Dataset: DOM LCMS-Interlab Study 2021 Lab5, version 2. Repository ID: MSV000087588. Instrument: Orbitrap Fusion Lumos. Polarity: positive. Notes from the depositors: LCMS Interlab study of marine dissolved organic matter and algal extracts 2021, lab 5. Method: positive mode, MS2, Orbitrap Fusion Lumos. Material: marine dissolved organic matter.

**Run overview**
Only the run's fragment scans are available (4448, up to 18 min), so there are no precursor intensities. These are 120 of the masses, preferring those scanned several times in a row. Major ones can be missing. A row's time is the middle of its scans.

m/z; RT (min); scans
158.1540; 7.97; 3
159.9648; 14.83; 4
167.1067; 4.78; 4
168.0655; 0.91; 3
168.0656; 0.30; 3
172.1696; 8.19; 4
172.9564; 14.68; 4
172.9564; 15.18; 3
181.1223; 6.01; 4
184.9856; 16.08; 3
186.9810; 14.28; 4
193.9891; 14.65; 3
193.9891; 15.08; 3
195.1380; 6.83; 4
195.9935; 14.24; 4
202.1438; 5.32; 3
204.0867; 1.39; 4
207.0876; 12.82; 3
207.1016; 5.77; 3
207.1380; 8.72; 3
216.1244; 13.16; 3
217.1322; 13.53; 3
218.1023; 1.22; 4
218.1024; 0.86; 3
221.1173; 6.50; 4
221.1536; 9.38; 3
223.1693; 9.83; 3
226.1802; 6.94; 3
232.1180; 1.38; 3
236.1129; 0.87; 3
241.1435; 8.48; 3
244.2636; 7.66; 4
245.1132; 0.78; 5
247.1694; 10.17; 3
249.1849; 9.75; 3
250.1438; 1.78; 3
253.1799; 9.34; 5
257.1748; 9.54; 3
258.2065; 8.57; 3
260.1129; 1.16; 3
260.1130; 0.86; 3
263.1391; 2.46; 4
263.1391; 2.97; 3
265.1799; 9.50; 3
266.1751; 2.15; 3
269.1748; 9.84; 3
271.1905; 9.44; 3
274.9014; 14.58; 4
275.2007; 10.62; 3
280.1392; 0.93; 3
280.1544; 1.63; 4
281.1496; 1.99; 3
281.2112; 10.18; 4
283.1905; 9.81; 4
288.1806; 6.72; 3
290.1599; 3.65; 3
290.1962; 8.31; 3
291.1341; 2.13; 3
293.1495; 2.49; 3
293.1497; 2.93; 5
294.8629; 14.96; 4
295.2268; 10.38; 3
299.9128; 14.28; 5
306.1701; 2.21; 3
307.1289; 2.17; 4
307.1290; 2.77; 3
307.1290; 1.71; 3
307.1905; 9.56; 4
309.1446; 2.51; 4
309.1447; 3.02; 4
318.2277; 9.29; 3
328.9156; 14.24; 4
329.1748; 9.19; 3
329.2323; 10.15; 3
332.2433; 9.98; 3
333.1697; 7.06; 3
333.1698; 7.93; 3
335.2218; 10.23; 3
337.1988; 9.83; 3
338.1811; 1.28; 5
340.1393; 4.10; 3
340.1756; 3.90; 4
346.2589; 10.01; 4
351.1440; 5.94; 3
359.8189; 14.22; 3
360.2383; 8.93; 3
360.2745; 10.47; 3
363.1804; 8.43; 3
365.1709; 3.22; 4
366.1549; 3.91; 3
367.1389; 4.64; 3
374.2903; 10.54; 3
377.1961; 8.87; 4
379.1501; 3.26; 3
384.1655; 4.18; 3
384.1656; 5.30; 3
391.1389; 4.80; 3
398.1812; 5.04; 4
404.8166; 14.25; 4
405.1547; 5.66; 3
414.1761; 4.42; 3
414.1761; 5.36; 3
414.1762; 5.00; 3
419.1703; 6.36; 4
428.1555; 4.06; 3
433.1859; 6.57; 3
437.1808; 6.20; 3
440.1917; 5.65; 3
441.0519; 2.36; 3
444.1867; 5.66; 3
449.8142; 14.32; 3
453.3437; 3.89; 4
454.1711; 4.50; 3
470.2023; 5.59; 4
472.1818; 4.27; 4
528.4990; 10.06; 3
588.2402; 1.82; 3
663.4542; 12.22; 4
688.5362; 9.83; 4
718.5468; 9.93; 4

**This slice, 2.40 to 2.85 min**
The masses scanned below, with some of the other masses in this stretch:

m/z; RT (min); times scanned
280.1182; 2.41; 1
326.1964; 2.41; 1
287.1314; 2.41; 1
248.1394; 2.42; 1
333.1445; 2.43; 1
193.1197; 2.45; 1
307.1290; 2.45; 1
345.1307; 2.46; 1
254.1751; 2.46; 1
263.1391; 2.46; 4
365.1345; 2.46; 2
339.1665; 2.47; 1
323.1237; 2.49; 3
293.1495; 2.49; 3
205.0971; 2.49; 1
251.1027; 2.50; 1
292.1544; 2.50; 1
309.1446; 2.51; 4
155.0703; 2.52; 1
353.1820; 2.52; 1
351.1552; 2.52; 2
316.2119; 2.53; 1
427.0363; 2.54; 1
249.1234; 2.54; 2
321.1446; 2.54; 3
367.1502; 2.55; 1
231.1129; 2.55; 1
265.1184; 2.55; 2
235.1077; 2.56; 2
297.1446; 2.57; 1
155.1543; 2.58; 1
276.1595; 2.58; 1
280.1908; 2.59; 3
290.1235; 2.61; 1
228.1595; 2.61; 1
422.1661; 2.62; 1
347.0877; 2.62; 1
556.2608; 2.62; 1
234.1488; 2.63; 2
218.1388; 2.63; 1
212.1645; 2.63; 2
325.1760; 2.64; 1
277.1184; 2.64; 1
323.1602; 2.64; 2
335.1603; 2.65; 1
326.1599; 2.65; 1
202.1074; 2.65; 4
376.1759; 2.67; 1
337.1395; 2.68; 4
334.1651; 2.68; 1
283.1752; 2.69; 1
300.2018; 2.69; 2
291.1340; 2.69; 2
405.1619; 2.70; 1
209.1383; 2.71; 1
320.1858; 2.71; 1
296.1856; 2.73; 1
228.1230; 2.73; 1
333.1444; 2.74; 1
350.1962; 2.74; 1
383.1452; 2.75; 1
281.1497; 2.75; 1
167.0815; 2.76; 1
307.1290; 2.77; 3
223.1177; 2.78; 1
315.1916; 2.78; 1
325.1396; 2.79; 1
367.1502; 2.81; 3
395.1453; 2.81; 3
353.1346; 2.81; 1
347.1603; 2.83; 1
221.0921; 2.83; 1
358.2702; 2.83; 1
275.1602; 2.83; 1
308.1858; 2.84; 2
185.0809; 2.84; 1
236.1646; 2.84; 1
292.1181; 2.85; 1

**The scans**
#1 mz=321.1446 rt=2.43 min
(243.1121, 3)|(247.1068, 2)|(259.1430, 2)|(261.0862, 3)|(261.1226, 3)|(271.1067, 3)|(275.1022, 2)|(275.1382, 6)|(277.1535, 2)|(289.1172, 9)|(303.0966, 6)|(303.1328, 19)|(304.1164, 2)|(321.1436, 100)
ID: Ion formula C16H21N2O5+; adduct and structure open. Estimated probability 0.99.
Peak assignments: 243.1121 C14H15N2O2+ loss of C2H6O3 | 247.1068 C13H15N2O3+ loss of C3H6O2 | 259.1430 C15H19N2O2+ loss of CH2O3 | 261.0862 C13H13N2O4+ loss of C3H8O | 261.1226 C14H17N2O3+ loss of C2H4O2 | 271.1067 C15H15N2O3+ | 275.1022 C14H15N2O4+ loss of C2H6O | 275.1382 C15H19N2O3+ loss of CH2O2 | 277.1535 C15H21N2O3+ loss of CO2 | 289.1172 C15H17N2O4+ loss of CH4O | 303.1328 C16H19N2O4+ loss of H2O | 321.1436 C16H21N2O5+ (precursor)

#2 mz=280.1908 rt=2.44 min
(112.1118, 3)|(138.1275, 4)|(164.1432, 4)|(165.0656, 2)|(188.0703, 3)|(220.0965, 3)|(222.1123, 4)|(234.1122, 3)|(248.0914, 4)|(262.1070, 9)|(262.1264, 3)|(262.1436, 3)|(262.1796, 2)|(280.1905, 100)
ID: Ion formula C16H26NO3+; adduct and structure open.

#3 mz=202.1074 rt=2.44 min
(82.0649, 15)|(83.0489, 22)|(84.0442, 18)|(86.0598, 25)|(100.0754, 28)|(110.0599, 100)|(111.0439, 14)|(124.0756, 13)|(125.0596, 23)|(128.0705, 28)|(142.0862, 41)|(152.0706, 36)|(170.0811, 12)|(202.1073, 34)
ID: Ion formula C9H16NO4+; adduct and structure open. Estimated probability 1.00.
Peak assignments: 82.0649 C5H8N+ | 83.0489 C5H7O+ | 84.0442 C4H6NO+ | 86.0598 C4H8NO+ | 100.0754 C5H10NO+ | 110.0599 C6H8NO+ loss of C3H8O3 | 111.0439 C6H7O2+ loss of C3H9NO2 | 124.0756 C7H10NO+ loss of C2H6O3 | 125.0596 C7H9O2+ loss of C2H7NO2 | 128.0705 C6H10NO2+ loss of C3H6O2 | 142.0862 C7H12NO2+ loss of C2H4O2 | 152.0706 C8H10NO2+ | 170.0811 C8H12NO3+ loss of CH4O | 202.1073 C9H16NO4+ (precursor)

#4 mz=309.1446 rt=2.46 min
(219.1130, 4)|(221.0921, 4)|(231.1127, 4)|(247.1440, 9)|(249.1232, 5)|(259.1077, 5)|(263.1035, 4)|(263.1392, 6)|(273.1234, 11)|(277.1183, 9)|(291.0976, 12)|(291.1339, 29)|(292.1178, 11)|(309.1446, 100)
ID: Ion formula C15H21N2O5+; adduct and structure open. Estimated probability 1.00.
Peak assignments: 219.1130 C12H15N2O2+ loss of C3H6O3 | 221.0921 C11H13N2O3+ loss of C4H8O2 | 231.1127 C13H15N2O2+ loss of C2H6O3 | 247.1440 C14H19N2O2+ loss of CH2O3 | 249.1232 C13H17N2O3+ loss of C2H4O2 | 259.1077 C14H15N2O3+ | 263.1392 C14H19N2O3+ loss of CH2O2 | 273.1234 C15H17N2O3+ loss of 2 H2O | 277.1183 C14H17N2O4+ loss of CH4O | 291.1339 C15H19N2O4+ loss of H2O | 292.1178 C15H18NO5+ loss of NH3 | 309.1446 C15H21N2O5+ (precursor)

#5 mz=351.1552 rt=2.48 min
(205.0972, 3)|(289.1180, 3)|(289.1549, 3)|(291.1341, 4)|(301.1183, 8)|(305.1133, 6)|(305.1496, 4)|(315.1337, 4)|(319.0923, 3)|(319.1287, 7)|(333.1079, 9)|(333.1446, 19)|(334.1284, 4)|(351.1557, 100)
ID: Ion formula C17H23N2O6+; adduct and structure open. Estimated probability 0.99.
Peak assignments: 205.0972 C11H13N2O2+ | 289.1180 C15H17N2O4+ loss of C2H6O2 | 289.1549 C16H21N2O3+ loss of CH2O3 | 291.1341 C15H19N2O4+ loss of C2H4O2 | 301.1183 C16H17N2O4+ | 305.1133 C15H17N2O5+ loss of C2H6O | 305.1496 C16H21N2O4+ loss of CH2O2 | 315.1337 C17H19N2O4+ loss of 2 H2O | 319.1287 C16H19N2O5+ loss of CH4O | 333.1446 C17H21N2O5+ loss of H2O | 334.1284 C17H20NO6+ loss of NH3 | 351.1557 C17H23N2O6+ (precursor)

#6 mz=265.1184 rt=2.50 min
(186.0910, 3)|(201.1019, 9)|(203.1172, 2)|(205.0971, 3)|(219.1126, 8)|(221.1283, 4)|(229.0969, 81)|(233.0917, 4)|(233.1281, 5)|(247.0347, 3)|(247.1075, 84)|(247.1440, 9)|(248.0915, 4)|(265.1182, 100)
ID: Ion formula C13H17N2O4+; adduct and structure open. Possibly formed in the source. Estimated probability 1.00.
Peak assignments: 201.1019 C12H13N2O+ loss of CH2O2 + H2O | 219.1126 C12H15N2O2+ loss of CH2O2 | 221.1283 C12H17N2O2+ loss of CO2 | 229.0969 C13H13N2O2+ loss of 2 H2O | 233.0917 C12H13N2O3+ loss of CH4O | 247.1075 C13H15N2O3+ loss of H2O | 248.0915 C13H14NO4+ loss of NH3 | 265.1182 C13H17N2O4+ (precursor)

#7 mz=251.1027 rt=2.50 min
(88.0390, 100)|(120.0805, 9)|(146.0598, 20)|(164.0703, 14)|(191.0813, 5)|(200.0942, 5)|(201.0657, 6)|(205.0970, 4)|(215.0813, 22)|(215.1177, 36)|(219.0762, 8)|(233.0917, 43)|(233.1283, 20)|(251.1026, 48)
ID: Ion formula C12H15N2O4+; adduct and structure open. Estimated probability 0.99.
Peak assignments: 88.0390 C3H6NO2+ | 120.0805 C8H10N+ | 146.0598 C9H8NO+ | 164.0703 C9H10NO2+ loss of C3H5NO2 | 191.0813 C10H11N2O2+ loss of C2H4O2 | 201.0657 C11H9N2O2+ | 205.0970 C11H13N2O2+ loss of CH2O2 | 215.0813 C12H11N2O2+ loss of 2 H2O | 219.0762 C11H11N2O3+ loss of CH4O | 233.0917 C12H13N2O3+ loss of H2O | 251.1026 C12H15N2O4+ (precursor)

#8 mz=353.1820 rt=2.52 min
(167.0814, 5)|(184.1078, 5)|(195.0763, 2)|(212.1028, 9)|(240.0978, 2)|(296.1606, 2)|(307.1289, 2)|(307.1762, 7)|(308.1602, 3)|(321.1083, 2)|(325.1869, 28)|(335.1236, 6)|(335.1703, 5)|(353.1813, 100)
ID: Ion formula C16H25N4O5+; adduct and structure open. Estimated probability 1.00.
Peak assignments: 167.0814 C8H11N2O2+ | 184.1078 C8H14N3O2+ | 195.0763 C9H11N2O3+ | 212.1028 C9H14N3O3+ | 240.0978 C10H14N3O4+ | 296.1606 C14H22N3O4+ loss of C2H3NO | 307.1289 C15H19N2O5+ loss of CH6N2 | 307.1762 C15H23N4O3+ loss of CH2O2 | 308.1602 C15H22N3O4+ loss of CH3NO | 325.1869 C15H25N4O4+ loss of CO | 335.1703 C16H23N4O4+ loss of H2O | 353.1813 C16H25N4O5+ (precursor)

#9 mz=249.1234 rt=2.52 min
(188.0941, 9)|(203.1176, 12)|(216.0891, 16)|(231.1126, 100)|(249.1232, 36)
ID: Ion formula C13H17N2O3+; adduct and structure open. Estimated probability 1.00.
Peak assignments: 203.1176 C12H15N2O+ loss of CH2O2 | 216.0891 C12H12N2O2+• | 231.1126 C13H15N2O2+ loss of H2O | 249.1232 C13H17N2O3+ (precursor)

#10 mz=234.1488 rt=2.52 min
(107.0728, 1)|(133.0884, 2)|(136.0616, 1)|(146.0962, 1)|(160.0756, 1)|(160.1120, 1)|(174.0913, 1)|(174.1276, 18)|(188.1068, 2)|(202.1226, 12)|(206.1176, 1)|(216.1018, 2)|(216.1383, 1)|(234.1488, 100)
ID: Ion formula C14H20NO2+; adduct and structure open. Estimated probability 1.00.
Peak assignments: 146.0962 C10H12N+ loss of C4H8O2 | 160.0756 C10H10NO+ loss of C4H10O | 160.1120 C11H14N+ loss of C3H6O2 | 174.0913 C11H12NO+ loss of C3H8O | 174.1276 C12H16N+ loss of C2H4O2 | 188.1068 C12H14NO+ loss of C2H6O | 202.1226 C13H16NO+ loss of CH4O | 206.1176 C12H16NO2+ loss of C2H4 | 216.1383 C14H18NO+ loss of H2O | 234.1488 C14H20NO2+ (precursor)

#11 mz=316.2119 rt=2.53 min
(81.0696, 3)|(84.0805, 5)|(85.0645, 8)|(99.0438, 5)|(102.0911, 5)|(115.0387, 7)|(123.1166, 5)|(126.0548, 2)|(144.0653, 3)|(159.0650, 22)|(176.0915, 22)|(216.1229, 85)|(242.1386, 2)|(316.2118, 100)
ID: Tentatively COC(=O)CCC(=O)OCCN1C(C)(C)CC(O)CC1(C)C (C16H29NO5, [M+H]+). Estimated probability 0.65.
Candidates for C16H29NO5 [M+H]+, with the chance of each: COC(=O)CCC(=O)OCCN1C(C)(C)CC(O)CC1(C)C: 0.65 | C=C(CC(=O)OC)OOCCN1C(C)(C)CC(O)CC1(C)C: 0.06 | COC(=O)CCC(=O)OCCN1C(C)(C)CCC(O)C1(C)C: 0.03 | none of these: 0.26
Peak assignments: 84.0805 C5H10N+ | 85.0645 C5H9O+ | 99.0438 C5H7O2+ | 102.0911 C5H12NO+ | 115.0387 C5H7O3+ | 123.1166 C9H15+ | 144.0653 C6H10NO3+ | 159.0650 C7H11O4+ | 176.0915 C7H14NO4+ | 216.1229 C10H18NO4+ | 316.2118 C16H30NO5+ (precursor)

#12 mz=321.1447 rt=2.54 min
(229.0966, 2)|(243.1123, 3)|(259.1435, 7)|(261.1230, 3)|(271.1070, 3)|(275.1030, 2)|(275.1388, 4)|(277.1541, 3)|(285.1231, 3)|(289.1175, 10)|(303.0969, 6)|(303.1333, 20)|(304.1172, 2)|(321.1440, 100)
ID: Ion formula C16H21N2O5+; adduct and structure open. Estimated probability 1.00.
Peak assignments: 229.0966 C13H13N2O2+ loss of C3H8O3 | 243.1123 C14H15N2O2+ loss of C2H6O3 | 259.1435 C15H19N2O2+ loss of CH2O3 | 261.1230 C14H17N2O3+ loss of C2H4O2 | 271.1070 C15H15N2O3+ | 275.1030 C14H15N2O4+ loss of C2H6O | 275.1388 C15H19N2O3+ loss of CH2O2 | 277.1541 C15H21N2O3+ loss of CO2 | 285.1231 C16H17N2O3+ loss of 2 H2O | 289.1175 C15H17N2O4+ loss of CH4O | 303.1333 C16H19N2O4+ loss of H2O | 304.1172 C16H18NO5+ loss of NH3 | 321.1440 C16H21N2O5+ (precursor)

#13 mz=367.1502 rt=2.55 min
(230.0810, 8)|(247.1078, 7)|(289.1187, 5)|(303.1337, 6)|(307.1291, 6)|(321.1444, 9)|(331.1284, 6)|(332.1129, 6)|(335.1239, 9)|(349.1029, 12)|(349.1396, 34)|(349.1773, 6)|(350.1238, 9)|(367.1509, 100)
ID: Ion formula C17H23N2O7+; adduct and structure open. This scan alone may not settle the call. Estimated probability 0.97.
Peak assignments: 230.0810 C13H12NO3+ | 247.1078 C13H15N2O3+ | 289.1187 C15H17N2O4+ loss of C2H6O3 | 303.1337 C16H19N2O4+ loss of CH2O2 + H2O | 307.1291 C15H19N2O5+ loss of C2H4O2 | 321.1444 C16H21N2O5+ loss of CH2O2 | 331.1284 C17H19N2O5+ loss of 2 H2O | 332.1129 C17H18NO6+ loss of H2O + NH3 | 335.1239 C16H19N2O6+ loss of CH4O | 349.1396 C17H21N2O6+ loss of H2O | 350.1238 C17H20NO7+ loss of NH3 | 367.1509 C17H23N2O7+ (precursor)

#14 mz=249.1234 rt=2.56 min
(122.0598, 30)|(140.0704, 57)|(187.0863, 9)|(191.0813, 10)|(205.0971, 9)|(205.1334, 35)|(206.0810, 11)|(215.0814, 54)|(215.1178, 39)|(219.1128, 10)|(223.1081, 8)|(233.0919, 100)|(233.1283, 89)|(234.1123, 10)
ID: Tentative composition C13H17N2O3+. Possibly formed in the source. Estimated probability 0.71.
Peak assignments: 122.0598 C7H8NO+ | 140.0704 C7H10NO2+ | 187.0863 C11H11N2O+ loss of C2H6O2 | 191.0813 C10H11N2O2+ loss of C3H6O | 205.0971 C11H13N2O2+ loss of C2H4O | 205.1334 C12H17N2O+ loss of CO2 | 206.0810 C11H12NO3+ loss of C2H5N | 215.0814 C12H11N2O2+ | 219.1128 C12H15N2O2+ loss of CH2O | 223.1081 C11H15N2O3+ loss of C2H2 | 233.0919 C12H13N2O3+ loss of CH4

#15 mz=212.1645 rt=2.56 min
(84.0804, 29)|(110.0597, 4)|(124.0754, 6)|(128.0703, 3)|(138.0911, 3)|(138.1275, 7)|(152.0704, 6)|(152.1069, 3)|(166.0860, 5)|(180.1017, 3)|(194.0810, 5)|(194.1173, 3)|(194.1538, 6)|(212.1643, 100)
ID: Ion formula C12H22NO2+; adduct and structure open. Estimated probability 0.99.
Peak assignments: 84.0804 C5H10N+ | 110.0597 C6H8NO+ | 124.0754 C7H10NO+ loss of C5H12O | 128.0703 C6H10NO2+ loss of C6H12 | 138.0911 C8H12NO+ loss of C4H10O | 138.1275 C9H16N+ loss of C3H6O2 | 152.1069 C9H14NO+ loss of C3H8O | 194.1538 C12H20NO+ loss of H2O | 212.1643 C12H22NO2+ (precursor)

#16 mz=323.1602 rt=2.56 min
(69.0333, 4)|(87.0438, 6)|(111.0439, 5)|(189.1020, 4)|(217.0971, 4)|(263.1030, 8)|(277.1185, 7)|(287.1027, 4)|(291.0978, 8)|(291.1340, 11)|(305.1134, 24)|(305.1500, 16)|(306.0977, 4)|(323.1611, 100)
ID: Tentative composition C16H23N2O5+. This scan alone may not settle the call. Estimated probability 0.80.
Peak assignments: 69.0333 C4H5O+ | 87.0438 C4H7O2+ | 111.0439 C6H7O2+ | 189.1020 C11H13N2O+ | 217.0971 C12H13N2O2+ | 263.1030 C13H15N2O4+ loss of C3H8O | 277.1185 C14H17N2O4+ loss of C2H6O | 291.1340 C15H19N2O4+ loss of CH4O | 305.1500 C16H21N2O4+ loss of H2O | 323.1611 C16H23N2O5+ (precursor)

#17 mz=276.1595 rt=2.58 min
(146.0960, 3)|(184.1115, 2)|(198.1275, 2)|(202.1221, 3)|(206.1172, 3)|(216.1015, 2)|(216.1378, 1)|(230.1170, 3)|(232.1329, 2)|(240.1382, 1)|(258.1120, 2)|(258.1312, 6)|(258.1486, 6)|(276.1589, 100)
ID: Ion formula C16H22NO3+; adduct and structure open. Estimated probability 0.98.
Candidates for C16H21NO3 [M+H]+, with the chance of each: Annotinine, CC1CC23C4CCCN2CC2OC2C13C1CC4OC1=O: 0.15 | O=C1CC2=C(CCCN3CCC4=CCC(O)CC423)CO1: 0.07 | CCCC12C3CCCN1C=CC(=O)C2C1CC3OC1=O: 0.05 | none of these: 0.73
Peak assignments: 146.0960 C10H12N+ | 184.1115 C13H14N+ loss of C3H8O3 | 198.1275 C14H16N+ loss of C2H6O3 | 202.1221 C13H16NO+ loss of C3H6O2 | 206.1172 C12H16NO2+ loss of C4H6O | 216.1015 C13H14NO2+ loss of C3H8O | 216.1378 C14H18NO+ loss of C2H4O2 | 230.1170 C14H16NO2+ loss of C2H6O | 232.1329 C14H18NO2+ loss of C2H4O | 240.1382 C16H18NO+ loss of 2 H2O | 258.1486 C16H20NO2+ loss of H2O | 276.1589 C16H22NO3+ (precursor)

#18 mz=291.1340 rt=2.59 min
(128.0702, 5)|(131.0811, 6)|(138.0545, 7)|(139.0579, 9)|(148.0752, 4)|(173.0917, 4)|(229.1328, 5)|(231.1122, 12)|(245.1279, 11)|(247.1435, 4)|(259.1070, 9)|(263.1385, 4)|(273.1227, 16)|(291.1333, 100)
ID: Ion formula C15H19N2O4+; adduct and structure open. Estimated probability 0.98.
Peak assignments: 128.0702 C6H10NO2+ | 131.0811 C5H11N2O2+ | 138.0545 C7H8NO2+ | 148.0752 C9H10NO+ | 173.0917 C7H13N2O3+ | 229.1328 C14H17N2O+ loss of CH2O3 | 231.1122 C13H15N2O2+ loss of C2H4O2 | 245.1279 C14H17N2O2+ loss of CH2O2 | 247.1435 C14H19N2O2+ loss of CO2 | 259.1070 C14H15N2O3+ loss of CH4O | 263.1385 C14H19N2O3+ loss of CO | 273.1227 C15H17N2O3+ loss of H2O | 291.1333 C15H19N2O4+ (precursor)

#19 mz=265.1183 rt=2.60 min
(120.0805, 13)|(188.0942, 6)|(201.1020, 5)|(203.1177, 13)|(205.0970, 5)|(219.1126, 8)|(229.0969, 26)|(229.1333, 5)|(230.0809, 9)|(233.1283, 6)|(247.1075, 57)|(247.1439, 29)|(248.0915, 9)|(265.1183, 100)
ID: Tentative composition C13H17N2O4+. Estimated probability 0.75.
Peak assignments: 120.0805 C8H10N+ | 201.1020 C12H13N2O+ loss of CH2O2 + H2O | 203.1177 C12H15N2O+ loss of CH2O3 | 205.0970 C11H13N2O2+ loss of C2H4O2 | 219.1126 C12H15N2O2+ loss of CH2O2 | 229.0969 C13H13N2O2+ loss of 2 H2O | 230.0809 C13H12NO3+ loss of H2O + NH3 | 247.1075 C13H15N2O3+ loss of H2O | 248.0915 C13H14NO4+ loss of NH3 | 265.1183 C13H17N2O4+ (precursor)

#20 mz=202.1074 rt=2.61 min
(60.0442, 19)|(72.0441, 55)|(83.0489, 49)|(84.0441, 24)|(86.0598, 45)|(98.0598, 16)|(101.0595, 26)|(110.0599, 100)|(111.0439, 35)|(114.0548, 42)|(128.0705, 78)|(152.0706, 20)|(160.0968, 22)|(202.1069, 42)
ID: Ion formula C9H16NO4+; adduct and structure open. Estimated probability 1.00.
Peak assignments: 60.0442 C2H6NO+ | 72.0441 C3H6NO+ | 83.0489 C5H7O+ | 84.0441 C4H6NO+ | 86.0598 C4H8NO+ | 98.0598 C5H8NO+ | 101.0595 C5H9O2+ | 110.0599 C6H8NO+ loss of C3H8O3 | 111.0439 C6H7O2+ loss of C3H9NO2 | 114.0548 C5H8NO2+ loss of C4H8O2 | 128.0705 C6H10NO2+ loss of C3H6O2 | 152.0706 C8H10NO2+ | 160.0968 C7H14NO3+ loss of C2H2O | 202.1069 C9H16NO4+ (precursor)

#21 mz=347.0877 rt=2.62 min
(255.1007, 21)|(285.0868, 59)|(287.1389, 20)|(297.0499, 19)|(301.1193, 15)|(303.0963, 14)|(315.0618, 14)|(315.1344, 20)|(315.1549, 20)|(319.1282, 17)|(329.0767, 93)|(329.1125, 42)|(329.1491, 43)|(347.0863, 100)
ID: Likely formula C16H14N2O7 ([M+H]+, ion C16H15N2O7+). Estimated probability 0.88.
Candidates for C16H14N2O7 [M+H]+, with the chance of each: COC(=O)c1c(C)nc(CO)c(C(=O)O)c1-c1ccccc1[N+](=O)[O-]: 0.19 | none of these: 0.81
Peak assignments: 285.0868 C15H13N2O4+ loss of CH2O3 | 297.0499 C15H9N2O5+ | 303.0963 C15H15N2O5+ loss of CO2 | 329.0767 C16H13N2O6+ loss of H2O | 347.0863 C16H15N2O7+ (precursor)

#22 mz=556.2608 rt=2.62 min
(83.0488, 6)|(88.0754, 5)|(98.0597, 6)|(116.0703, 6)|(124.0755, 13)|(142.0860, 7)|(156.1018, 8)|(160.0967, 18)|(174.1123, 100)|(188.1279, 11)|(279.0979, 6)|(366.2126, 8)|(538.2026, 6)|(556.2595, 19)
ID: Likely formula C23H41NO14 ([M+H]+, ion C23H42NO14+). Estimated probability 0.72.
Peak assignments: 83.0488 C5H7O+ | 88.0754 C4H10NO+ | 98.0597 C5H8NO+ | 116.0703 C5H10NO2+ | 124.0755 C7H10NO+ | 142.0860 C7H12NO2+ | 156.1018 C8H14NO2+ | 160.0967 C7H14NO3+ | 174.1123 C8H16NO3+ | 188.1279 C9H18NO3+ | 366.2126 C16H32NO8+ | 556.2595 C23H42NO14+ (precursor)

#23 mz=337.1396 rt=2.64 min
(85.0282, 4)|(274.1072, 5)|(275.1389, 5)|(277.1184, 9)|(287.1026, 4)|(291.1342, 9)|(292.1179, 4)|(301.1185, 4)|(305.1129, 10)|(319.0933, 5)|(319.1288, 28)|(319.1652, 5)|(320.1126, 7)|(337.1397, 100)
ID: Tentative composition C16H21N2O6+. Estimated probability 0.81.
Peak assignments: 85.0282 C4H5O2+ | 274.1072 C15H16NO4+ loss of CH5NO2 | 275.1389 C15H19N2O3+ loss of CH2O3 | 277.1184 C14H17N2O4+ loss of C2H4O2 | 287.1026 C15H15N2O4+ | 291.1342 C15H19N2O4+ loss of CH2O2 | 292.1179 C15H18NO5+ loss of CH3NO | 301.1185 C16H17N2O4+ loss of 2 H2O | 305.1129 C15H17N2O5+ loss of CH4O | 319.1288 C16H19N2O5+ loss of H2O | 320.1126 C16H18NO6+ loss of NH3 | 337.1397 C16H21N2O6+ (precursor)

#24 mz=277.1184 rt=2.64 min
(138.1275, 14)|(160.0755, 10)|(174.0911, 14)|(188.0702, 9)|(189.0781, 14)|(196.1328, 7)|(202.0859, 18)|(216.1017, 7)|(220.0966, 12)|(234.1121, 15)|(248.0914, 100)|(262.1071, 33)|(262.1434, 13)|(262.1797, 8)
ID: Likely formula C14H16N2O4 ([M+H]+, ion C14H17N2O4+). Estimated probability 0.72.
Peak assignments: 160.0755 C10H10NO+ | 174.0911 C11H12NO+ | 188.0702 C11H10NO2+ loss of C3H7NO2 | 189.0781 C11H11NO2+• | 202.0859 C12H12NO2+ loss of C2H5NO2 | 216.1017 C13H14NO2+ loss of CH3NO2 | 220.0966 C12H14NO3+ loss of C2H3NO | 234.1121 C13H16NO3+ loss of HNCO | 248.0914 C13H14NO4+ loss of CH3N

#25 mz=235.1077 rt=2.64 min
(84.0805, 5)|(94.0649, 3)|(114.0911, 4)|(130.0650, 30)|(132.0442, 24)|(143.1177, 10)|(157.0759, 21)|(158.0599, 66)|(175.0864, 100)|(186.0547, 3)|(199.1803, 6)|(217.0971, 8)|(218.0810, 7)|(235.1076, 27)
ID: Likely formula C12H14N2O3 ([M+H]+, ion C12H15N2O3+). Estimated probability 0.93.
Candidates for C12H14N2O3 [M+H]+, with the chance of each: COC(=O)C(N)CC1C(=O)Nc2ccccc21 (in silico): 0.15 | COC(=O)CC1c2ccccc2NC(=O)C1N: 0.05 | COC(=O)C1CC2c3ccccc3NOC2N1: 0.05 | COC(=O)C1CC2(O)c3ccccc3NC2N1: 0.05 | none of these: 0.70
Peak assignments: 84.0805 C5H10N+ | 130.0650 C9H8N+ | 132.0442 C8H6NO+ | 157.0759 C10H9N2+ loss of C2H6O3 | 158.0599 C10H8NO+ loss of C2H7NO2 | 175.0864 C10H11N2O+ loss of C2H4O2 | 217.0971 C12H13N2O2+ loss of H2O | 218.0810 C12H12NO3+ loss of NH3 | 235.1076 C12H15N2O3+ (precursor)

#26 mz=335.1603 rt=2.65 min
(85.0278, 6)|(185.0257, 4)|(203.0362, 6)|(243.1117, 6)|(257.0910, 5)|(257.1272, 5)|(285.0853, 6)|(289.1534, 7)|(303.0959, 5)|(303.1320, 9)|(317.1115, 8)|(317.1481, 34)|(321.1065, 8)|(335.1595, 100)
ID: Tentative composition C17H23N2O5+. Estimated probability 0.88.
Peak assignments: 85.0278 C4H5O2+ | 243.1117 C14H15N2O2+ loss of C3H8O3 | 257.0910 C14H13N2O3+ | 257.1272 C15H17N2O2+ loss of C2H6O3 | 289.1534 C16H21N2O3+ loss of CH2O2 | 317.1481 C17H21N2O4+ loss of H2O | 335.1595 C17H23N2O5+ (precursor)

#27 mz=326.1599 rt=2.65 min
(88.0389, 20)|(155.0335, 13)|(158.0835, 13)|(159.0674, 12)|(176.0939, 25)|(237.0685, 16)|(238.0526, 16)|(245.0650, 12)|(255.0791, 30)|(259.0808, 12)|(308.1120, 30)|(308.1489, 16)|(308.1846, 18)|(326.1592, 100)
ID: Tentative composition C16H24NO6+. Estimated probability 0.56.
Peak assignments: 88.0389 C3H6NO2+ | 155.0335 C7H7O4+ | 159.0674 C10H9NO+• | 308.1489 C16H22NO5+ loss of H2O | 326.1592 C16H24NO6+ (precursor)

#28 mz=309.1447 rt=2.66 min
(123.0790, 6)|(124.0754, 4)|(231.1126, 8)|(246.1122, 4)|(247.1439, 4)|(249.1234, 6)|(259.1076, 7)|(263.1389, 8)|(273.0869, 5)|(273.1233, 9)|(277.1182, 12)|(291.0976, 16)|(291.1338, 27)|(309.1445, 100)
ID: Ion formula C15H21N2O5+; adduct and structure open. Estimated probability 1.00.
Peak assignments: 124.0754 C7H10NO+ | 231.1126 C13H15N2O2+ loss of C2H6O3 | 246.1122 C14H16NO3+ loss of CH5NO2 | 247.1439 C14H19N2O2+ loss of CH2O3 | 249.1234 C13H17N2O3+ loss of C2H4O2 | 259.1076 C14H15N2O3+ | 263.1389 C14H19N2O3+ loss of CH2O2 | 273.1233 C15H17N2O3+ loss of 2 H2O | 277.1182 C14H17N2O4+ loss of CH4O | 291.1338 C15H19N2O4+ loss of H2O | 309.1445 C15H21N2O5+ (precursor)

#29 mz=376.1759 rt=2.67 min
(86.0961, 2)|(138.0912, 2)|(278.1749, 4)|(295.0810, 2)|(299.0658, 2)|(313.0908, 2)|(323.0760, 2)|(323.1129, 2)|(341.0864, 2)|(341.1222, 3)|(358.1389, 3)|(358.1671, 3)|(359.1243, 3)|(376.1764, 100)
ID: Tentative composition C20H26NO6+.

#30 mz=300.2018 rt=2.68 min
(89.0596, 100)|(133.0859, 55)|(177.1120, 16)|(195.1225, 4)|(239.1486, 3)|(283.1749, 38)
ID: Hexaethylene glycol, OCCOCCOCCOCCOCCOCCO; C12H26O7, [M+NH4]+. No standard was run. Estimated probability 0.95.
Candidates for C12H26O7 [M+NH4]+, with the chance of each: Hexaethylene glycol, OCCOCCOCCOCCOCCOCCO: 0.95 | none of these: 0.05
Peak assignments: 89.0596 C4H9O2+ | 133.0859 C6H13O3+ | 283.1749 C12H27O7+ loss of NH3

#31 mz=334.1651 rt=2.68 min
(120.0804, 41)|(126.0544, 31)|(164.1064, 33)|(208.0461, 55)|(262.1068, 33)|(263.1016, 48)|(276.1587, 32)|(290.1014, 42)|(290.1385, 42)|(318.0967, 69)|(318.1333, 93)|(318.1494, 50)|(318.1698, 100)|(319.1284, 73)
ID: Ion formula C18H24NO5+; adduct and structure open. Estimated probability 0.97.
Peak assignments: 120.0804 C8H10N+ | 126.0544 C6H8NO2+ | 164.1064 C10H14NO+ | 262.1068 C14H16NO4+ loss of C4H8O | 276.1587 C16H22NO3+ loss of C2H2O2 | 290.1014 C15H16NO5+ loss of C3H8 | 290.1385 C16H20NO4+ loss of C2H4O | 318.1333 C17H20NO5+ loss of CH4

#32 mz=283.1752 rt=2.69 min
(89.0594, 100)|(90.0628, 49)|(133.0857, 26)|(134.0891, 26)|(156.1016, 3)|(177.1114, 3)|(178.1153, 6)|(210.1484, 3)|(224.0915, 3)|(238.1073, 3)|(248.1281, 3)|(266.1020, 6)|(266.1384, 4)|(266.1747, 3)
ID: Appears at about the same time as scan 30, and together they fit one molecule, C12H26O7, as [M+NH4]+ there and [M+H]+ here. Tentatively Hexaethylene glycol, OCCOCCOCCOCCOCCOCCO (C12H26O7, [M+H]+). Estimated probability 0.56.
Candidates for C12H26O7 [M+H]+, with the chance of each: Hexaethylene glycol, OCCOCCOCCOCCOCCOCCO: 0.56 | none of these: 0.44
Peak assignments: 89.0594 C4H9O2+ | 133.0857 C6H13O3+

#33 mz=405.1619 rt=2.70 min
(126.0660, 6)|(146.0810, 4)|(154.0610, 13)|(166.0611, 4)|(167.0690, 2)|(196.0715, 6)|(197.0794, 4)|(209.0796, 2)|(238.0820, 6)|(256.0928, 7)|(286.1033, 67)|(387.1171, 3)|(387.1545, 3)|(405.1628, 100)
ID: By mass alone: 154.0610 C6H8N3O2+, 146.0810 C6H12NO3+, 126.0660 C5H8N3O+. Formula candidates: C15H25N4O9+ 0.49.

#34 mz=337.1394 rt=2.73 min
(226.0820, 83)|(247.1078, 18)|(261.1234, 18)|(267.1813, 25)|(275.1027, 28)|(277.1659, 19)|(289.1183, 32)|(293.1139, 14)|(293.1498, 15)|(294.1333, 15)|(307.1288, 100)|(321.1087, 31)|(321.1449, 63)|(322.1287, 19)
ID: Ion formula C16H21N2O6+; adduct and structure open. This scan alone may not settle the call.

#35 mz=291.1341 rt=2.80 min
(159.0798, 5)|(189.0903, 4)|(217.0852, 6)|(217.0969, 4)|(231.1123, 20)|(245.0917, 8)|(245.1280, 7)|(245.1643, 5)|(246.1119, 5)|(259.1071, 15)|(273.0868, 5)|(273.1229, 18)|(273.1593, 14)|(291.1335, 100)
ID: Ion formula C15H19N2O4+; adduct and structure open. Estimated probability 0.99.
Peak assignments: 159.0798 C11H11O+ | 189.0903 C12H13O2+ | 217.0852 C13H13O3+ loss of C2H6N2O | 217.0969 C12H13N2O2+ loss of C3H6O2 | 231.1123 C13H15N2O2+ loss of C2H4O2 | 245.0917 C13H13N2O3+ loss of C2H6O | 245.1280 C14H17N2O2+ loss of CH2O2 | 246.1119 C14H16NO3+ loss of CH3NO | 259.1071 C14H15N2O3+ loss of CH4O | 273.1229 C15H17N2O3+ loss of H2O | 291.1335 C15H19N2O4+ (precursor)

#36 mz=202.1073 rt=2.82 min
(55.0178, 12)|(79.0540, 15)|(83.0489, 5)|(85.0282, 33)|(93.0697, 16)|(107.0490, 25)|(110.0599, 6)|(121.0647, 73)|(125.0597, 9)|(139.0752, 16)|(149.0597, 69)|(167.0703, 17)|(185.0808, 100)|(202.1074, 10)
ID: Ion formula C9H16NO4+; adduct and structure open. Estimated probability 1.00.
Peak assignments: 55.0178 C3H3O+ | 79.0540 C6H7+ | 83.0489 C5H7O+ | 85.0282 C4H5O2+ | 93.0697 C7H9+ | 107.0490 C7H7O+ | 121.0647 C8H9O+ | 125.0597 C7H9O2+ loss of C2H7NO2 | 139.0752 C8H11O2+ loss of CH5NO2 | 149.0597 C9H9O2+ loss of 2 H2O + NH3 | 167.0703 C9H11O3+ loss of H2O + NH3 | 185.0808 C9H13O4+ loss of NH3 | 202.1074 C9H16NO4+ (precursor)

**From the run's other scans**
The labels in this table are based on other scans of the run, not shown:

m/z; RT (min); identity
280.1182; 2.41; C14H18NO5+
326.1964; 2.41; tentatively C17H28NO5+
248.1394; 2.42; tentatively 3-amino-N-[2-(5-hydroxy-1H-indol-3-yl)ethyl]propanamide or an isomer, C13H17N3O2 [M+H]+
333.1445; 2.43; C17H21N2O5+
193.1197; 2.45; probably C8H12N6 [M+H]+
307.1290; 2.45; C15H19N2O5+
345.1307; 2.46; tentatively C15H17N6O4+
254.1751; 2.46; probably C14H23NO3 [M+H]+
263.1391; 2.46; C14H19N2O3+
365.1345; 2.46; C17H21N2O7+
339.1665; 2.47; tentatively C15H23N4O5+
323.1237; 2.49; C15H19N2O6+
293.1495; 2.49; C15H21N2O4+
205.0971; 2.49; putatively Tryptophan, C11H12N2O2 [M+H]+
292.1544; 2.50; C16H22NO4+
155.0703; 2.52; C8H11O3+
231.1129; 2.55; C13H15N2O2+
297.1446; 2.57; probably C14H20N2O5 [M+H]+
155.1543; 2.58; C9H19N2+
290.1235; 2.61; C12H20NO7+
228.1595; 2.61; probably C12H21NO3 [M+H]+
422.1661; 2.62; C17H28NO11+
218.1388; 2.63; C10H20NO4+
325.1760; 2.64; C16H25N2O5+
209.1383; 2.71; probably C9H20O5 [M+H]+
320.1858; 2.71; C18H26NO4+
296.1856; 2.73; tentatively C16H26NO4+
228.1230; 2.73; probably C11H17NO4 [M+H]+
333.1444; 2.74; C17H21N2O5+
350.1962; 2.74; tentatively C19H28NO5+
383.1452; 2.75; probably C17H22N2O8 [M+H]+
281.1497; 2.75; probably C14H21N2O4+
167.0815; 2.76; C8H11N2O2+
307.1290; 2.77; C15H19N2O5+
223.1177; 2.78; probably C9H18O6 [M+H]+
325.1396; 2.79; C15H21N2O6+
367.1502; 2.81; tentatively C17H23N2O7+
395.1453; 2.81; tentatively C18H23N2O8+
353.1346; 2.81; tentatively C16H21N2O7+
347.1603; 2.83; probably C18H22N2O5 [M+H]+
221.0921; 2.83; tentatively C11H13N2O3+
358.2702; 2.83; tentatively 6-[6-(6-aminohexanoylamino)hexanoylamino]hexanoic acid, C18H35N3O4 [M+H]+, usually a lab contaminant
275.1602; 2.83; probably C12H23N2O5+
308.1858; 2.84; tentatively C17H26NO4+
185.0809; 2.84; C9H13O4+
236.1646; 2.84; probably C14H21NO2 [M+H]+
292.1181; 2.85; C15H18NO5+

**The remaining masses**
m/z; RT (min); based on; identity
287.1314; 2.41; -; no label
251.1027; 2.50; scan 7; C12H15N2O4+
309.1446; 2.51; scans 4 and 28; C15H21N2O5+
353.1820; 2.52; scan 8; C16H25N4O5+
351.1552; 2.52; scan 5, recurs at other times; C17H23N2O6+ (perhaps background, or a peak's tail)
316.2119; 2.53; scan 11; tentatively COC(=O)CCC(=O)OCCN1C(C)(C)CC(O)CC1(C)C, C16H29NO5 [M+H]+, usually a lab contaminant
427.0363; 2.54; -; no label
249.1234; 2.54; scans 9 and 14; C13H17N2O3+
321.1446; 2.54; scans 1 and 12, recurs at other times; C16H21N2O5+ (perhaps background, or a peak's tail)
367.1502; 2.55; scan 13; probably C17H23N2O7+
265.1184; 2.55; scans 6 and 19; C13H17N2O4+
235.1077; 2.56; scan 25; probably C12H14N2O3 [M+H]+
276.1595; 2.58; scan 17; C16H22NO3+
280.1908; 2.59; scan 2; probably C16H26NO3+
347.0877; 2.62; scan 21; probably C16H14N2O7 [M+H]+
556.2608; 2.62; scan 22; probably C23H41NO14 [M+H]+
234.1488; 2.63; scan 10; C14H20NO2+
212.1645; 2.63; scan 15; C12H22NO2+
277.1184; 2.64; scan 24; probably C14H16N2O4 [M+H]+
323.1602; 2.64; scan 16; tentatively C16H23N2O5+
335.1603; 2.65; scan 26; tentatively C17H23N2O5+
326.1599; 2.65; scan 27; tentatively C16H24NO6+
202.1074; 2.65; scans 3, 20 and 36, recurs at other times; C9H16NO4+ (perhaps background, or a peak's tail)
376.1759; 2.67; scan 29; tentatively C20H26NO6+
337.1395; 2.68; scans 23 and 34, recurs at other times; tentatively C16H21N2O6+ (perhaps background, or a peak's tail)
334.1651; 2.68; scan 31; C18H24NO5+
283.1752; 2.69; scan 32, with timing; probably [M+H]+ of the molecule that gives 300.2018 (Hexaethylene glycol), usually a lab contaminant
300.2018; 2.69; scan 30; Hexaethylene glycol, C12H26O7 [M+NH4]+, usually a lab contaminant
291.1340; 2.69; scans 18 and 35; C15H19N2O4+
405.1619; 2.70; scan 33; no label
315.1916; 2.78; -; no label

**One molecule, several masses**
- At 2.69 min, 2 masses probably come from one molecule, Hexaethylene glycol (C12H26O7), usually a lab contaminant: 300.2018 [M+NH4]+ and 283.1752 [M+H]+.